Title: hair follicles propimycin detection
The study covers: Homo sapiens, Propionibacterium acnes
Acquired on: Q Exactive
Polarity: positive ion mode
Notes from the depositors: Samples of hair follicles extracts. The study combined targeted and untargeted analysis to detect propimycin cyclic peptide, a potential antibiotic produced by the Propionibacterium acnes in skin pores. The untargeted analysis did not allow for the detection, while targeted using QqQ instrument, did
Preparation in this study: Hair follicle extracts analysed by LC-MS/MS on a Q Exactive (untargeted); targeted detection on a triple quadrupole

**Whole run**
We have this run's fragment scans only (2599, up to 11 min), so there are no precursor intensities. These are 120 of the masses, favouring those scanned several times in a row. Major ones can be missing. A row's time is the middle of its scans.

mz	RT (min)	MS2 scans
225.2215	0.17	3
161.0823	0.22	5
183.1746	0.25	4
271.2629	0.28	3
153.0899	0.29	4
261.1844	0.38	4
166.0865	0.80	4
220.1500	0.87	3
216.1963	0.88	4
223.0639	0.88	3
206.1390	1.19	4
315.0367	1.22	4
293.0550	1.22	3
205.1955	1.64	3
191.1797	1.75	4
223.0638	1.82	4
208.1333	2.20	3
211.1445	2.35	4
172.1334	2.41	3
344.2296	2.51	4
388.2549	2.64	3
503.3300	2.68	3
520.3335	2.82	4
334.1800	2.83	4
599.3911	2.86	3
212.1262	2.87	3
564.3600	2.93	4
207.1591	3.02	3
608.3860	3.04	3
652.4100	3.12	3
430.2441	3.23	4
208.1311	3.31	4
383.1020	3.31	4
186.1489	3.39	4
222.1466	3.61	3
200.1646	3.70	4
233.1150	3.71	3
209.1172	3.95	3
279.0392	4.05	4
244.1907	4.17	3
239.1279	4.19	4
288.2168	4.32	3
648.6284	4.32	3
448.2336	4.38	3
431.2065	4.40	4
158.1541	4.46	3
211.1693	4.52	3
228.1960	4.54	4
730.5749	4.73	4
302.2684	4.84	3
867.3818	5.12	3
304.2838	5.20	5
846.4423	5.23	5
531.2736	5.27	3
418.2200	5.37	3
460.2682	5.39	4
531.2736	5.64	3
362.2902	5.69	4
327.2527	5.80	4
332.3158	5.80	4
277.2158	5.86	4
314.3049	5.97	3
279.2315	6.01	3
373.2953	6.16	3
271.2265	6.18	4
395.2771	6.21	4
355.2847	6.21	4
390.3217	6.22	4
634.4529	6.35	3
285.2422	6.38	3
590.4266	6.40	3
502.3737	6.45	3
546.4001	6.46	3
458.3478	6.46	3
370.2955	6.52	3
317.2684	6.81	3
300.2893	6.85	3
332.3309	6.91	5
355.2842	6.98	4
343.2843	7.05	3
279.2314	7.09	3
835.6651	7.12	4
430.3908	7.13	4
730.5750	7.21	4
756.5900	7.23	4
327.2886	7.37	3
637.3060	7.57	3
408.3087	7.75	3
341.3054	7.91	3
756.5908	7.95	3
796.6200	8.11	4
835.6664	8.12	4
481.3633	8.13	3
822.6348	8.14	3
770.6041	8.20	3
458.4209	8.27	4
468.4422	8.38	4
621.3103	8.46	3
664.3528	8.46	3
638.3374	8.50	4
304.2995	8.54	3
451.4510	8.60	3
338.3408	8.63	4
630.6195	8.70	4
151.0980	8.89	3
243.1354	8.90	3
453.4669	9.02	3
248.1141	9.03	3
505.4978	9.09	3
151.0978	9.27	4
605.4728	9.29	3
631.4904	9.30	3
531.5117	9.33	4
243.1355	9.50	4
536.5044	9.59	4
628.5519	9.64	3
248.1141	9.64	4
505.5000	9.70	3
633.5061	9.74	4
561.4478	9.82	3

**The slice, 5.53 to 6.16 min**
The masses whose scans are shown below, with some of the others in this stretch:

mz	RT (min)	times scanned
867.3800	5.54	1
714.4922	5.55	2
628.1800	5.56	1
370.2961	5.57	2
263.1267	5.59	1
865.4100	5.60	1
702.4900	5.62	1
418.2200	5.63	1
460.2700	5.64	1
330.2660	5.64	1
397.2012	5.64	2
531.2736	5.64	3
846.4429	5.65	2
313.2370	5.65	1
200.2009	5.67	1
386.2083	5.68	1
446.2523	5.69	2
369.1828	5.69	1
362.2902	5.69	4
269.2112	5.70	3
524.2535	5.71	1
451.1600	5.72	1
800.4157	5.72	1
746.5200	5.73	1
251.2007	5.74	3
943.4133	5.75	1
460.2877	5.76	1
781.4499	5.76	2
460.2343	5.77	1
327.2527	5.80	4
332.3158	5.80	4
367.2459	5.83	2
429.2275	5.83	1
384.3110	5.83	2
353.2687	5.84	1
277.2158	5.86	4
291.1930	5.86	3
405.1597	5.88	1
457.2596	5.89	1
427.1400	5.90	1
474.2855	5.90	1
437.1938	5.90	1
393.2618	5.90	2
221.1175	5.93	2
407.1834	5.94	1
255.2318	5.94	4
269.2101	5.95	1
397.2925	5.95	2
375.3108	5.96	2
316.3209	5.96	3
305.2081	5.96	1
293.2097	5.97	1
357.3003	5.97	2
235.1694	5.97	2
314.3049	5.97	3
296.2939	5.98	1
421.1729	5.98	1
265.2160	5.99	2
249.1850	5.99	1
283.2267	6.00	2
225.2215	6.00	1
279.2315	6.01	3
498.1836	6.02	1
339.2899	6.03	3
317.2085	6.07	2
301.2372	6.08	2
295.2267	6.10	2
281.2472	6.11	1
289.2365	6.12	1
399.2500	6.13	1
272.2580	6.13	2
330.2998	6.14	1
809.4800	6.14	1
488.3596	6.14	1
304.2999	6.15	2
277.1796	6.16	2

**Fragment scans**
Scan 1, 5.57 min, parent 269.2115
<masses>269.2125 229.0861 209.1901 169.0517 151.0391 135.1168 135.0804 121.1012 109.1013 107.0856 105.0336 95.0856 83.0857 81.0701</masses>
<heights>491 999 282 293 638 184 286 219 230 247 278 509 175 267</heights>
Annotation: Ion formula probably C16H29O3+. Estimated probability 0.53.
Peaks: 81.0701: C6H9+; 83.0857: C6H11+; 95.0856: C7H11+; 105.0336: C7H5O+; 107.0856: C8H11+; 109.1013: C8H13+; 135.0804: C9H11O+; 209.1901: C14H25O+; 269.2125: C16H29O3+ precursor

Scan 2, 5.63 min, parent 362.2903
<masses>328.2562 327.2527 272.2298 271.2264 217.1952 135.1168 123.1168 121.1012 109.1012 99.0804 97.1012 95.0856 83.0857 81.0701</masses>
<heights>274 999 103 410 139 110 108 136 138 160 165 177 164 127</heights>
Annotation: A weak lead: MG 16:1;O, C19H36O5, [M+NH4]+. A better scan would help confirm this. Estimated probability 0.60.
Peaks: 81.0701: C6H9+; 83.0857: C6H11+; 95.0856: C7H11+; 97.1012: C7H13+; 99.0804: C6H11O+; 109.1012: C8H13+; 217.1952: C16H25+; 271.2264: C16H31O3+; 327.2527: C19H35O4+

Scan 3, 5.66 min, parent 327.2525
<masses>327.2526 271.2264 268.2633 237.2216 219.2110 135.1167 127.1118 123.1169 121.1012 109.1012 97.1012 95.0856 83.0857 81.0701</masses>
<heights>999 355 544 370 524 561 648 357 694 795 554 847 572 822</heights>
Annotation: Composition C19H35O4+; not identified further. Estimated probability 0.97.
Peaks: 81.0701: C6H9+; 83.0857: C6H11+; 95.0856: C7H11+; 97.1012: C7H13+; 109.1012: C8H13+; 127.1118: C8H15O+; 219.2110: C16H27+; 237.2216: C16H29O+; 271.2264: C16H31O3+; 327.2526: C19H35O4+ precursor

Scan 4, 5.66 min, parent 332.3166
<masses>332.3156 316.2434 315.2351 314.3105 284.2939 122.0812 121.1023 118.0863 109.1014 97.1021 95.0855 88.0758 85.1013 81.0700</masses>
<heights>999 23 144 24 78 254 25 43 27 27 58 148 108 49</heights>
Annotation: Ion C19H42NO3+, likely [M+H]+ of C19H41NO3; structure open. Estimated probability 0.71.
Peaks: 81.0700: C6H9+; 85.1013: C6H13+; 88.0758: C4H10NO+; 95.0855: C7H11+; 97.1021: C7H13+; 109.1014: C8H13+; 118.0863: C5H12NO2+; 122.0812: C4H12NO3+; 284.2939: C18H38NO+; 332.3156: C19H42NO3+ precursor
Structure candidates for C19H41NO3 [M+H]+, most likely first: CCCCCCCCCCCCCCC[N+]([O-])(CCO)CCO (in silico) 19%; other 81%

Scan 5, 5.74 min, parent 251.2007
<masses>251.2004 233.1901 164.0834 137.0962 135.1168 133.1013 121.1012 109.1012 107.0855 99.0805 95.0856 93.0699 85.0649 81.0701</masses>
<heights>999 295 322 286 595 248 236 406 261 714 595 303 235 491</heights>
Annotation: Composition C16H27O2+; not identified further. Estimated probability 1.00.
Peaks: 81.0701: C6H9+; 85.0649: C5H9O+; 93.0699: C7H9+; 95.0856: C7H11+; 99.0805: C6H11O+; 107.0855: C8H11+; 109.1012: C8H13+; 133.1013: C10H13+; 137.0962: C9H13O+; 233.1901: C16H25O+; 251.2004: C16H27O2+ precursor

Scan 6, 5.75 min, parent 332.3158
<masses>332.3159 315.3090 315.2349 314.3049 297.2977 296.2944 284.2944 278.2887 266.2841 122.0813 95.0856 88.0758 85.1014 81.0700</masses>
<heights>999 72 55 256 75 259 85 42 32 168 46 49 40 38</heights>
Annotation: Ion formula probably C19H42NO3+. Estimated probability 0.60.
Peaks: 81.0700: C6H9+; 85.1014: C6H13+; 88.0758: C4H10NO+; 95.0856: C7H11+; 122.0813: C4H12NO3+; 266.2841: C18H36N+; 284.2944: C18H38NO+; 296.2944: C19H38NO+; 314.3049: C19H40NO2+; 332.3159: C19H42NO3+ precursor

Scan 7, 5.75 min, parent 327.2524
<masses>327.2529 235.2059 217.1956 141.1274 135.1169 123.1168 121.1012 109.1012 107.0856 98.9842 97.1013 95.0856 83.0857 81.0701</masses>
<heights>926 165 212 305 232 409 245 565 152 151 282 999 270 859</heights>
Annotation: Composition C19H35O4+; not identified further. Estimated probability 0.99.
Peaks: 81.0701: C6H9+; 83.0857: C6H11+; 95.0856: C7H11+; 97.1013: C7H13+; 107.0856: C8H11+; 109.1012: C8H13+; 141.1274: C9H17O+; 217.1956: C16H25+; 235.2059: C16H27O+; 327.2529: C19H35O4+ precursor

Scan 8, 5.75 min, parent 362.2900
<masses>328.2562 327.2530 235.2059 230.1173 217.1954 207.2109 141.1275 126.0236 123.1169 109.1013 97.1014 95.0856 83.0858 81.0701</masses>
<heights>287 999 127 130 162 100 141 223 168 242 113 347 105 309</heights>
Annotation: Ion C19H40NO5+, likely [M+NH4]+ of C19H36O5; structure open. Estimated probability 0.97.
Peaks: 81.0701: C6H9+; 83.0858: C6H11+; 95.0856: C7H11+; 97.1014: C7H13+; 109.1013: C8H13+; 141.1275: C9H17O+; 217.1954: C16H25+; 235.2059: C16H27O+; 327.2530: C19H35O4+

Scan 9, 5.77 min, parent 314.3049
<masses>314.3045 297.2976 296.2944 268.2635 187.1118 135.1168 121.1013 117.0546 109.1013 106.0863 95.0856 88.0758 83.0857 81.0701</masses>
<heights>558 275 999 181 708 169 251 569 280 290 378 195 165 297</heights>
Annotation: Ion formula probably C19H40NO2+. Estimated probability 0.76.
Peaks: 81.0701: C6H9+; 83.0857: C6H11+; 95.0856: C7H11+; 109.1013: C8H13+; 268.2635: C17H34NO+; 296.2944: C19H38NO+; 314.3045: C19H40NO2+ precursor

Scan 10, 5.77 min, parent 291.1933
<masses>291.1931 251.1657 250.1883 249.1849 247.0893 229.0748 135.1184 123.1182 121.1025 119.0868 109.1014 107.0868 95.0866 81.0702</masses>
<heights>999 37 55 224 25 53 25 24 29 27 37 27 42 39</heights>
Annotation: Fragments with one fitting formula: 109.1014 C8H13+, 81.0702 C6H9+.

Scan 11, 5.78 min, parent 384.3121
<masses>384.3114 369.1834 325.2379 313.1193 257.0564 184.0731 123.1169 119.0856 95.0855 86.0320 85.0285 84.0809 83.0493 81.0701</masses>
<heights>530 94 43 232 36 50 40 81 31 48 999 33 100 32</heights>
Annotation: Lipid: CAR 15:1 (C22H41NO4, [M+H]+).
Peaks: 83.0493: C5H7O+; 85.0285: C4H5O2+; 119.0856: C9H11+; 325.2379: C19H33O4+; 384.3114: C22H42NO4+ precursor

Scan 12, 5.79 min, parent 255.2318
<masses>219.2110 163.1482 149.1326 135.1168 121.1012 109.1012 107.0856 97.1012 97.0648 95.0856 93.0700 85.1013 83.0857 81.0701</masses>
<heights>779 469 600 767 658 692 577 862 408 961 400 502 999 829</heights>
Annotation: Composition C16H31O2+; not identified further. Estimated probability 1.00. Class: Fatty Acyls.
Peaks: 81.0701: C6H9+; 83.0857: C6H11+; 85.1013: C6H13+; 93.0700: C7H9+; 95.0856: C7H11+; 97.0648: C6H9O+; 97.1012: C7H13+; 107.0856: C8H11+; 109.1012: C8H13+; 219.2110: C16H27+

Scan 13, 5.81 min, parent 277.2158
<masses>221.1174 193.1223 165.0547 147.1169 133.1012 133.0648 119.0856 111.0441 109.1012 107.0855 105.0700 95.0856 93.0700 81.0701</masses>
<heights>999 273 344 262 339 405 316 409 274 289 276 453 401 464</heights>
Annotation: Ion formula probably C16H30NaO2+. This ion alone may not settle the call. Estimated probability 0.86.
Peaks: 81.0701: C6H9+; 93.0700: C7H9+; 95.0856: C7H11+; 105.0700: C8H9+; 107.0855: C8H11+; 109.1012: C8H13+; 119.0856: C9H11+; 133.1012: C10H13+; 147.1169: C11H15+

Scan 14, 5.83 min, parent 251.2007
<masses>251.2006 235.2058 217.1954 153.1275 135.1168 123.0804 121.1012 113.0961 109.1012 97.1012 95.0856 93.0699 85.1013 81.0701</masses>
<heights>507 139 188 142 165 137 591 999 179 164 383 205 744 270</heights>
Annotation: Composition C16H27O2+; not identified further. Estimated probability 1.00.
Peaks: 81.0701: C6H9+; 85.1013: C6H13+; 93.0699: C7H9+; 95.0856: C7H11+; 97.1012: C7H13+; 109.1012: C8H13+; 113.0961: C7H13O+; 123.0804: C8H11O+; 153.1275: C10H17O+; 251.2006: C16H27O2+ precursor

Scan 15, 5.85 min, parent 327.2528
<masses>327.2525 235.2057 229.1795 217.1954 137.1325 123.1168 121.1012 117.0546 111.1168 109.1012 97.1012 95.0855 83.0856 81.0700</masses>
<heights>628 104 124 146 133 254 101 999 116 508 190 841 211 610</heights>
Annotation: Composition C19H35O4+; not identified further. Estimated probability 0.98.
Peaks: 81.0700: C6H9+; 83.0856: C6H11+; 95.0855: C7H11+; 97.1012: C7H13+; 109.1012: C8H13+; 111.1168: C8H15+; 117.0546: C5H9O3+; 137.1325: C10H17+; 217.1954: C16H25+; 229.1795: C13H25O3+; 235.2057: C16H27O+; 327.2525: C19H35O4+ precursor

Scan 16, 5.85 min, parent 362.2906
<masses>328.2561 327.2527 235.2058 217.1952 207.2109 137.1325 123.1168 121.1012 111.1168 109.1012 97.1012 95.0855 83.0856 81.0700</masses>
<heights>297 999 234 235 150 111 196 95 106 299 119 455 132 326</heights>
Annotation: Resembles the [M+NH4]+ spectrum of MG 15:0;O (m/z 350.2901); the precursor differs by +C. Ion C19H40NO5+, neutral C19H36O5. The scaffold is a hypothesis.
Peaks: 81.0700: C6H9+; 83.0856: C6H11+; 95.0855: C7H11+; 97.1012: C7H13+; 109.1012: C8H13+; 111.1168: C8H15+; 217.1952: C16H25+; 235.2058: C16H27O+; 327.2527: C19H35O4+

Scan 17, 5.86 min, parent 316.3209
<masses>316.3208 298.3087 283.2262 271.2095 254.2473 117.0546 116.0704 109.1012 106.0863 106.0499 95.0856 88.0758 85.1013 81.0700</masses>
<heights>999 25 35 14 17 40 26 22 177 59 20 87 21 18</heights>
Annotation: Composition C19H42NO2+; not identified further. Estimated probability 0.95.
Peaks: 81.0700: C6H9+; 85.1013: C6H13+; 88.0758: C4H10NO+; 95.0856: C7H11+; 106.0863: C4H12NO2+; 109.1012: C8H13+; 254.2473: C16H32NO+; 298.3087: C19H40NO+; 316.3208: C19H42NO2+ precursor
Structure candidates for C19H38O2 [M+NH4]+, most likely first: Methyl stearate, CCCCCCCCCCCCCCCCCC(=O)OC 25%; FA 19:0, CCCCCCCCCCCCCCCCCCC(=O)O 16%; other 59%

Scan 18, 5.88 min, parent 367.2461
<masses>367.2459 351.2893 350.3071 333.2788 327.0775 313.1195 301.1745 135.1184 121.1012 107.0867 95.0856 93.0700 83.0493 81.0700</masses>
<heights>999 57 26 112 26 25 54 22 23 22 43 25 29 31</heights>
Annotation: Ion formula probably C19H36NaO5+. A better scan would help confirm this.

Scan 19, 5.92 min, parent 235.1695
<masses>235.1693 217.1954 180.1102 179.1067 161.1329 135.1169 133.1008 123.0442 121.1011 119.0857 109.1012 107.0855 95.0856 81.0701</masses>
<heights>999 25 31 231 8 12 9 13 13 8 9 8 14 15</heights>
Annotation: Likely 3,5-Ditert-butyl-4-hydroxybenzaldehyde, CC(C)(C)c1cc(C=O)cc(C(C)(C)C)c1O (C15H22O2, [M+H]+). Estimated probability 0.86.
Peaks: 81.0701: C6H9+; 95.0856: C7H11+; 123.0442: C7H7O2+; 179.1067: C11H15O2+; 235.1693: C15H23O2+ precursor
Structure candidates for C15H22O2 [M+H]+, most likely first: 3,5-Ditert-butyl-4-hydroxybenzaldehyde, CC(C)(C)c1cc(C=O)cc(C(C)(C)C)c1O 86%; 3,5-Di-tert-butylsalicylaldehyde, CC(C)(C)c1cc(C=O)c(O)c(C(C)(C)C)c1 5%; other 9%

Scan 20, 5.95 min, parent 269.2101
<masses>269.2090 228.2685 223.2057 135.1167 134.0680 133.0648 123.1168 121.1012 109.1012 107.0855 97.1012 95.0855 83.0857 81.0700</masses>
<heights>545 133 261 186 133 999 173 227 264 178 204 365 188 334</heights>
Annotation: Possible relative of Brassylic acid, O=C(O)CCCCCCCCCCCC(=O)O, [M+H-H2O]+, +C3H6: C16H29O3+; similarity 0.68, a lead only. Tentative formulas, best first: C16H29O3+ 0.90. If C16H29O3+: assigned ions: 223.2057 C15H27O+, 133.0648 C9H9O+, 109.1012 C8H13+, 107.0855 C8H11+, 97.1012 C7H13+, 95.0855 C7H11+, 83.0857 C6H11+, 81.0700 C6H9+. Neutral losses: CH2O2 to 223.2057.

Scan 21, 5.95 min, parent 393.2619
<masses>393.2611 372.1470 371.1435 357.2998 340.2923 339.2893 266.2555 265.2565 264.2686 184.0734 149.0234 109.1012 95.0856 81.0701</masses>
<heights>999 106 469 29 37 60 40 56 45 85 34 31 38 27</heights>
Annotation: Ion formula probably C21H38NaO5+. This ion alone may not settle the call.

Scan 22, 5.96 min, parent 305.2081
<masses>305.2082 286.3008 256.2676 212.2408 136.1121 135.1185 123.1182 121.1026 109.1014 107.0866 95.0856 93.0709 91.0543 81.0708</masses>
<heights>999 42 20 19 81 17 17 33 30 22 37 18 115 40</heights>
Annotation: Ion formula probably C17H30NaO3+. This ion alone may not settle the call.

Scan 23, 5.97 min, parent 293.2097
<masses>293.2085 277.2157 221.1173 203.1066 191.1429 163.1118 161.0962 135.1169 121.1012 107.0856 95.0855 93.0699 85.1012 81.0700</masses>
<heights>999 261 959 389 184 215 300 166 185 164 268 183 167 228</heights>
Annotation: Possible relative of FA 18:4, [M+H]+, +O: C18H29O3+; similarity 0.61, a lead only. Tentative formulas, best first: C18H29O3+ 0.81. If C18H29O3+: fragments: 221.1173 C13H17O3+, 191.1429 C13H19O+, 163.1118 C11H15O+, 161.0962 C11H13O+, 107.0856 C8H11+, 95.0855 C7H11+, 93.0699 C7H9+, 85.1012 C6H13+, 81.0700 C6H9+.

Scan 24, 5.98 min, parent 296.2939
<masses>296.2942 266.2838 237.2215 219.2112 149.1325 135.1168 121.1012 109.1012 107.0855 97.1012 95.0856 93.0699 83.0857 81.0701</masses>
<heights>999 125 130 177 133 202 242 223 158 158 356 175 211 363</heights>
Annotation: Ion formula probably C19H38NO+. A better scan would help confirm this. Estimated probability 0.71.
Peaks: 81.0701: C6H9+; 83.0857: C6H11+; 93.0699: C7H9+; 95.0856: C7H11+; 97.1012: C7H13+; 107.0855: C8H11+; 109.1012: C8H13+; 149.1325: C11H17+; 219.2112: C16H27+; 237.2215: C16H29O+; 266.2838: C18H36N+; 296.2942: C19H38NO+ precursor

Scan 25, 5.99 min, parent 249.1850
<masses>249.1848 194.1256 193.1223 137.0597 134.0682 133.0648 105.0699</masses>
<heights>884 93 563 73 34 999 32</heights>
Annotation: Tentatively 3',5'-Bis(tert-butyl)-4'-hydroxyacetophenone, CC(=O)c1cc(C(C)(C)C)c(O)c(C(C)(C)C)c1 (C16H24O2, [M+H]+). Estimated probability 0.57.
Peaks: 133.0648: C9H9O+; 137.0597: C8H9O2+; 193.1223: C12H17O2+; 249.1848: C16H25O2+ precursor
Structure candidates for C16H24O2 [M+H]+, most likely first: 3',5'-Bis(tert-butyl)-4'-hydroxyacetophenone, CC(=O)c1cc(C(C)(C)C)c(O)c(C(C)(C)C)c1 57%; 2,5-bis(3-methylbutyl)cyclohexa-2,5-diene-1,4-dione, CC(C)CCC1=CC(=O)C(CCC(C)C)=CC1=O 5%; 1-(3,5-dibutyl-4-hydroxyphenyl)ethanone, CCCCc1cc(C(C)=O)cc(CCCC)c1O 3%; other 35%

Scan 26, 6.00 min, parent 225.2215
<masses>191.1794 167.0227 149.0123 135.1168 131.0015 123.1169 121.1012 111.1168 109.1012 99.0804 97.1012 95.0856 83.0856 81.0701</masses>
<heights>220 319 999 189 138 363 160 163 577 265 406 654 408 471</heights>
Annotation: Composition C15H29O+; not identified further. Estimated probability 0.99.
Peaks: 81.0701: C6H9+; 83.0856: C6H11+; 95.0856: C7H11+; 97.1012: C7H13+; 99.0804: C6H11O+; 109.1012: C8H13+; 111.1168: C8H15+; 191.1794: C14H23+

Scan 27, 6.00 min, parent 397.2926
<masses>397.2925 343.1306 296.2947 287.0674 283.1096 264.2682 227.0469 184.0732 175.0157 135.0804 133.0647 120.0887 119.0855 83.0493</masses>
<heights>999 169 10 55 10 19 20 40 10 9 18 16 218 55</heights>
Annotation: Probably MG 18:0;O, C21H42O5, as [M+Na]+. This ion alone may not settle the call. Estimated probability 0.81.
Peaks: 83.0493: C5H7O+; 119.0855: C9H11+; 133.0647: C9H9O+; 135.0804: C9H11O+; 397.2925: C21H42NaO5+ precursor

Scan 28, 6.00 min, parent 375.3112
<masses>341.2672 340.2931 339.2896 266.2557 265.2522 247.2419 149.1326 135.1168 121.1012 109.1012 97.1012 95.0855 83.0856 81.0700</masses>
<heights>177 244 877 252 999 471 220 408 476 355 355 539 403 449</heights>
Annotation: Elutes with scan 27, and together they fit one molecule, C21H42O5, as [M+Na]+ there and [M+H]+ here. Probably MG 18:0;O, C21H42O5, as [M+H]+. Estimated probability 0.85.
Peaks: 81.0700: C6H9+; 83.0856: C6H11+; 95.0855: C7H11+; 97.1012: C7H13+; 109.1012: C8H13+; 149.1326: C11H17+; 247.2419: C18H31+; 265.2522: C18H33O+; 339.2896: C21H39O3+; 341.2672: C20H37O4+

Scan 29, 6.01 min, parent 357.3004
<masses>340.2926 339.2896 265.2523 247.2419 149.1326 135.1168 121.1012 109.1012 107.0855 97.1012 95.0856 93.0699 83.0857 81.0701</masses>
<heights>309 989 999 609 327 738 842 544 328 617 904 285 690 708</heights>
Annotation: C21H40O4, seen as [M+H]+: MG 18:1. (monoacylglycerol).
Peaks: 81.0701: C6H9+; 83.0857: C6H11+; 93.0699: C7H9+; 95.0856: C7H11+; 97.1012: C7H13+; 107.0855: C8H11+; 109.1012: C8H13+; 149.1326: C11H17+; 247.2419: C18H31+; 265.2523: C18H33O+; 339.2896: C21H39O3+

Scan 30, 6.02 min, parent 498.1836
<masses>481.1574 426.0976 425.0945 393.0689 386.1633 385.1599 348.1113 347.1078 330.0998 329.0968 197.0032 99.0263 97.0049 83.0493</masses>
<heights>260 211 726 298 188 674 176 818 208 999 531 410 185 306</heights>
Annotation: Neutral losses: NH3 to 481.1574.

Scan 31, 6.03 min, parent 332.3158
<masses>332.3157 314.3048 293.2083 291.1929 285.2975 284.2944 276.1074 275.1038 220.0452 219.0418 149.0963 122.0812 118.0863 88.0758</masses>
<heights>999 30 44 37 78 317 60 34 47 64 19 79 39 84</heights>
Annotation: Ion C19H42NO3+, likely [M+H]+ of C19H41NO3; structure open. A better scan would help confirm this. Estimated probability 0.72.
Peaks: 88.0758: C4H10NO+; 118.0863: C5H12NO2+; 122.0812: C4H12NO3+; 284.2944: C18H38NO+; 314.3048: C19H40NO2+; 332.3157: C19H42NO3+ precursor
Structure candidates for C19H41NO3 [M+H]+, most likely first: CCCCCCCCCCCCCCC[N+]([O-])(CCO)CCO (in silico) 13%; other 87%

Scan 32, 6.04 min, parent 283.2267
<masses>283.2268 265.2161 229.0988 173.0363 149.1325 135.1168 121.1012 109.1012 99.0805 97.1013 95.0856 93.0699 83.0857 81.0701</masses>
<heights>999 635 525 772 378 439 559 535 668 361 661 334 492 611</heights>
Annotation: Composition C17H31O3+; not identified further. Estimated probability 0.97.
Peaks: 81.0701: C6H9+; 83.0857: C6H11+; 93.0699: C7H9+; 95.0856: C7H11+; 97.1013: C7H13+; 99.0805: C6H11O+; 109.1012: C8H13+; 149.1325: C11H17+; 265.2161: C17H29O2+; 283.2268: C17H31O3+ precursor

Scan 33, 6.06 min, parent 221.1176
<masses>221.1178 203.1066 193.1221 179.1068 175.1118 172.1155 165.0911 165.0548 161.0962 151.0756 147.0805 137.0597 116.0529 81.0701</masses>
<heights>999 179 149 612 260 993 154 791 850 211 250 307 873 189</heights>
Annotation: Composition C13H17O3+; not identified further. Estimated probability 1.00.
Peaks: 81.0701: C6H9+; 137.0597: C8H9O2+; 147.0805: C10H11O+; 151.0756: C9H11O2+; 161.0962: C11H13O+; 165.0548: C9H9O3+; 165.0911: C10H13O2+; 175.1118: C12H15O+; 179.1068: C11H15O2+; 193.1221: C12H17O2+; 203.1066: C13H15O2+; 221.1178: C13H17O3+ precursor

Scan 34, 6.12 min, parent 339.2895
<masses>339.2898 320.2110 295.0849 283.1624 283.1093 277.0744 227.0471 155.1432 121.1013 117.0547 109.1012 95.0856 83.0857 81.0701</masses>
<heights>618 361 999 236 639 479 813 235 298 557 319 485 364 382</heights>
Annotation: Comes out with scan 29, and the two masses fit one molecule, C21H40O4, as [M+H]+ there and [M+H-H2O]+ here. That would make the ion C21H39O3+.

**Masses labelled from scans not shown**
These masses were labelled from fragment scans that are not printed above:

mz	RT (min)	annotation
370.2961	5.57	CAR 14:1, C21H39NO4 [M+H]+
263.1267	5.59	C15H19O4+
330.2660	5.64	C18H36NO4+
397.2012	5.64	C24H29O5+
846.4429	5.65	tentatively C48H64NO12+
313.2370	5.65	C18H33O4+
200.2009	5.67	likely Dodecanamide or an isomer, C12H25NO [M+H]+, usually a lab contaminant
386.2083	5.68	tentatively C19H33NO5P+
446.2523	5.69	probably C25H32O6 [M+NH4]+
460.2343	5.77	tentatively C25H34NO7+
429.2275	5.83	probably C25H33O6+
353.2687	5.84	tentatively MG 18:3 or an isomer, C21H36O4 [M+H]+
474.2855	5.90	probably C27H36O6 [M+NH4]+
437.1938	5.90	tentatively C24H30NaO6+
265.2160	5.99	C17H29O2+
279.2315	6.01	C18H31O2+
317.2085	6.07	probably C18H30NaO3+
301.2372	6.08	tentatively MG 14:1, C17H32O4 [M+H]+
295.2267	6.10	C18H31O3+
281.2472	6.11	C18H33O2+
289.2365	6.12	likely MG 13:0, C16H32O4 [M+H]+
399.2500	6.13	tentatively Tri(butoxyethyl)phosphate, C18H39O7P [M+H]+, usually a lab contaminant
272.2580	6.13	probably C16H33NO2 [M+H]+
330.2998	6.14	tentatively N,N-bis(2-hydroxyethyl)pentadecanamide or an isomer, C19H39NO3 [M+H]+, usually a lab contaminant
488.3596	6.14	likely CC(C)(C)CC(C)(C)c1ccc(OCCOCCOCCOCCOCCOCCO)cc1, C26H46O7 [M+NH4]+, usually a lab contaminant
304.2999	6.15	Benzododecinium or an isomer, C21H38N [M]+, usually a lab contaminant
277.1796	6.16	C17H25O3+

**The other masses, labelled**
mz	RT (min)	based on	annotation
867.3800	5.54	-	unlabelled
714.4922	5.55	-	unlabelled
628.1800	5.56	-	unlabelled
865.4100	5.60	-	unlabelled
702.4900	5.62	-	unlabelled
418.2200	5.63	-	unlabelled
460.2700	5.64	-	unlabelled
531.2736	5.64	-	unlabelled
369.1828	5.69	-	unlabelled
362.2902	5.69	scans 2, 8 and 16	tentatively MG 16:1;O, C19H36O5 [M+NH4]+
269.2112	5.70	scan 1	tentatively C16H29O3+
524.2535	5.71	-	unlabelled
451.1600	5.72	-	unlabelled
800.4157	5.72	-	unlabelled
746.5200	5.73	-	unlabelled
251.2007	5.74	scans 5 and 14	C16H27O2+
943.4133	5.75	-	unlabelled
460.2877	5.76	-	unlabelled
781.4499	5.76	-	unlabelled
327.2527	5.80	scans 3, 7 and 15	C19H35O4+
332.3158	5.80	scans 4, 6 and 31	probably C19H41NO3 [M+H]+
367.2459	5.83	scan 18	tentatively C19H36NaO5+
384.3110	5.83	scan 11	CAR 15:1, C22H41NO4 [M+H]+
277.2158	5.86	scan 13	tentatively C16H30NaO2+
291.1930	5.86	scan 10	unlabelled
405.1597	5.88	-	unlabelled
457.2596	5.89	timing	probably [M+H]+ of the molecule that gives 474.2855 (C27H36O6)
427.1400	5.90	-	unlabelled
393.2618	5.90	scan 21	tentatively C21H38NaO5+
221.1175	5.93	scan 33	C13H17O3+
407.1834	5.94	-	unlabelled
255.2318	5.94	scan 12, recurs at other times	C16H31O2+ (perhaps background, or a peak's tail)
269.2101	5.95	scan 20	unlabelled
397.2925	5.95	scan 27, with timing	probably [M+Na]+ of the molecule that gives 375.3108 (likely MG 18:0;O)
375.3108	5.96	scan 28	likely MG 18:0;O, C21H42O5 [M+H]+
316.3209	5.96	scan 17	C19H42NO2+
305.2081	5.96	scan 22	tentatively C17H30NaO3+
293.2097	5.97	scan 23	unlabelled
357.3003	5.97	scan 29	putatively MG 18:1, C21H40O4 [M+H]+
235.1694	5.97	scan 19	likely 3,5-Ditert-butyl-4-hydroxybenzaldehyde, C15H22O2 [M+H]+, usually a lab contaminant
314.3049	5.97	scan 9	tentatively C19H40NO2+
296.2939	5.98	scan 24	tentatively C19H38NO+
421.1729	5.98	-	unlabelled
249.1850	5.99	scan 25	tentatively 3',5'-Bis(tert-butyl)-4'-hydroxyacetophenone, C16H24O2 [M+H]+, usually a lab contaminant
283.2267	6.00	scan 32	C17H31O3+
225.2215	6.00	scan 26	C15H29O+
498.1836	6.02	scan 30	unlabelled
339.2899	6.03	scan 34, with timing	probably [M+H-H2O]+ of the molecule that gives 357.3003 (putatively MG 18:1)
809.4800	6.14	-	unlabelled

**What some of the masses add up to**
- At 5.90 min, 2 masses probably come from one molecule, C27H36O6: 474.2855 [M+NH4]+ and 457.2596 [M+H]+.
- At 5.96 min, 2 masses probably come from one molecule, likely MG 18:0;O (C21H42O5): 375.3108 [M+H]+ and 397.2925 [M+Na]+.
- At 5.97 min, 2 masses probably come from one molecule, putatively MG 18:1 (C21H40O4): 357.3003 [M+H]+ and 339.2899 [M+H-H2O]+.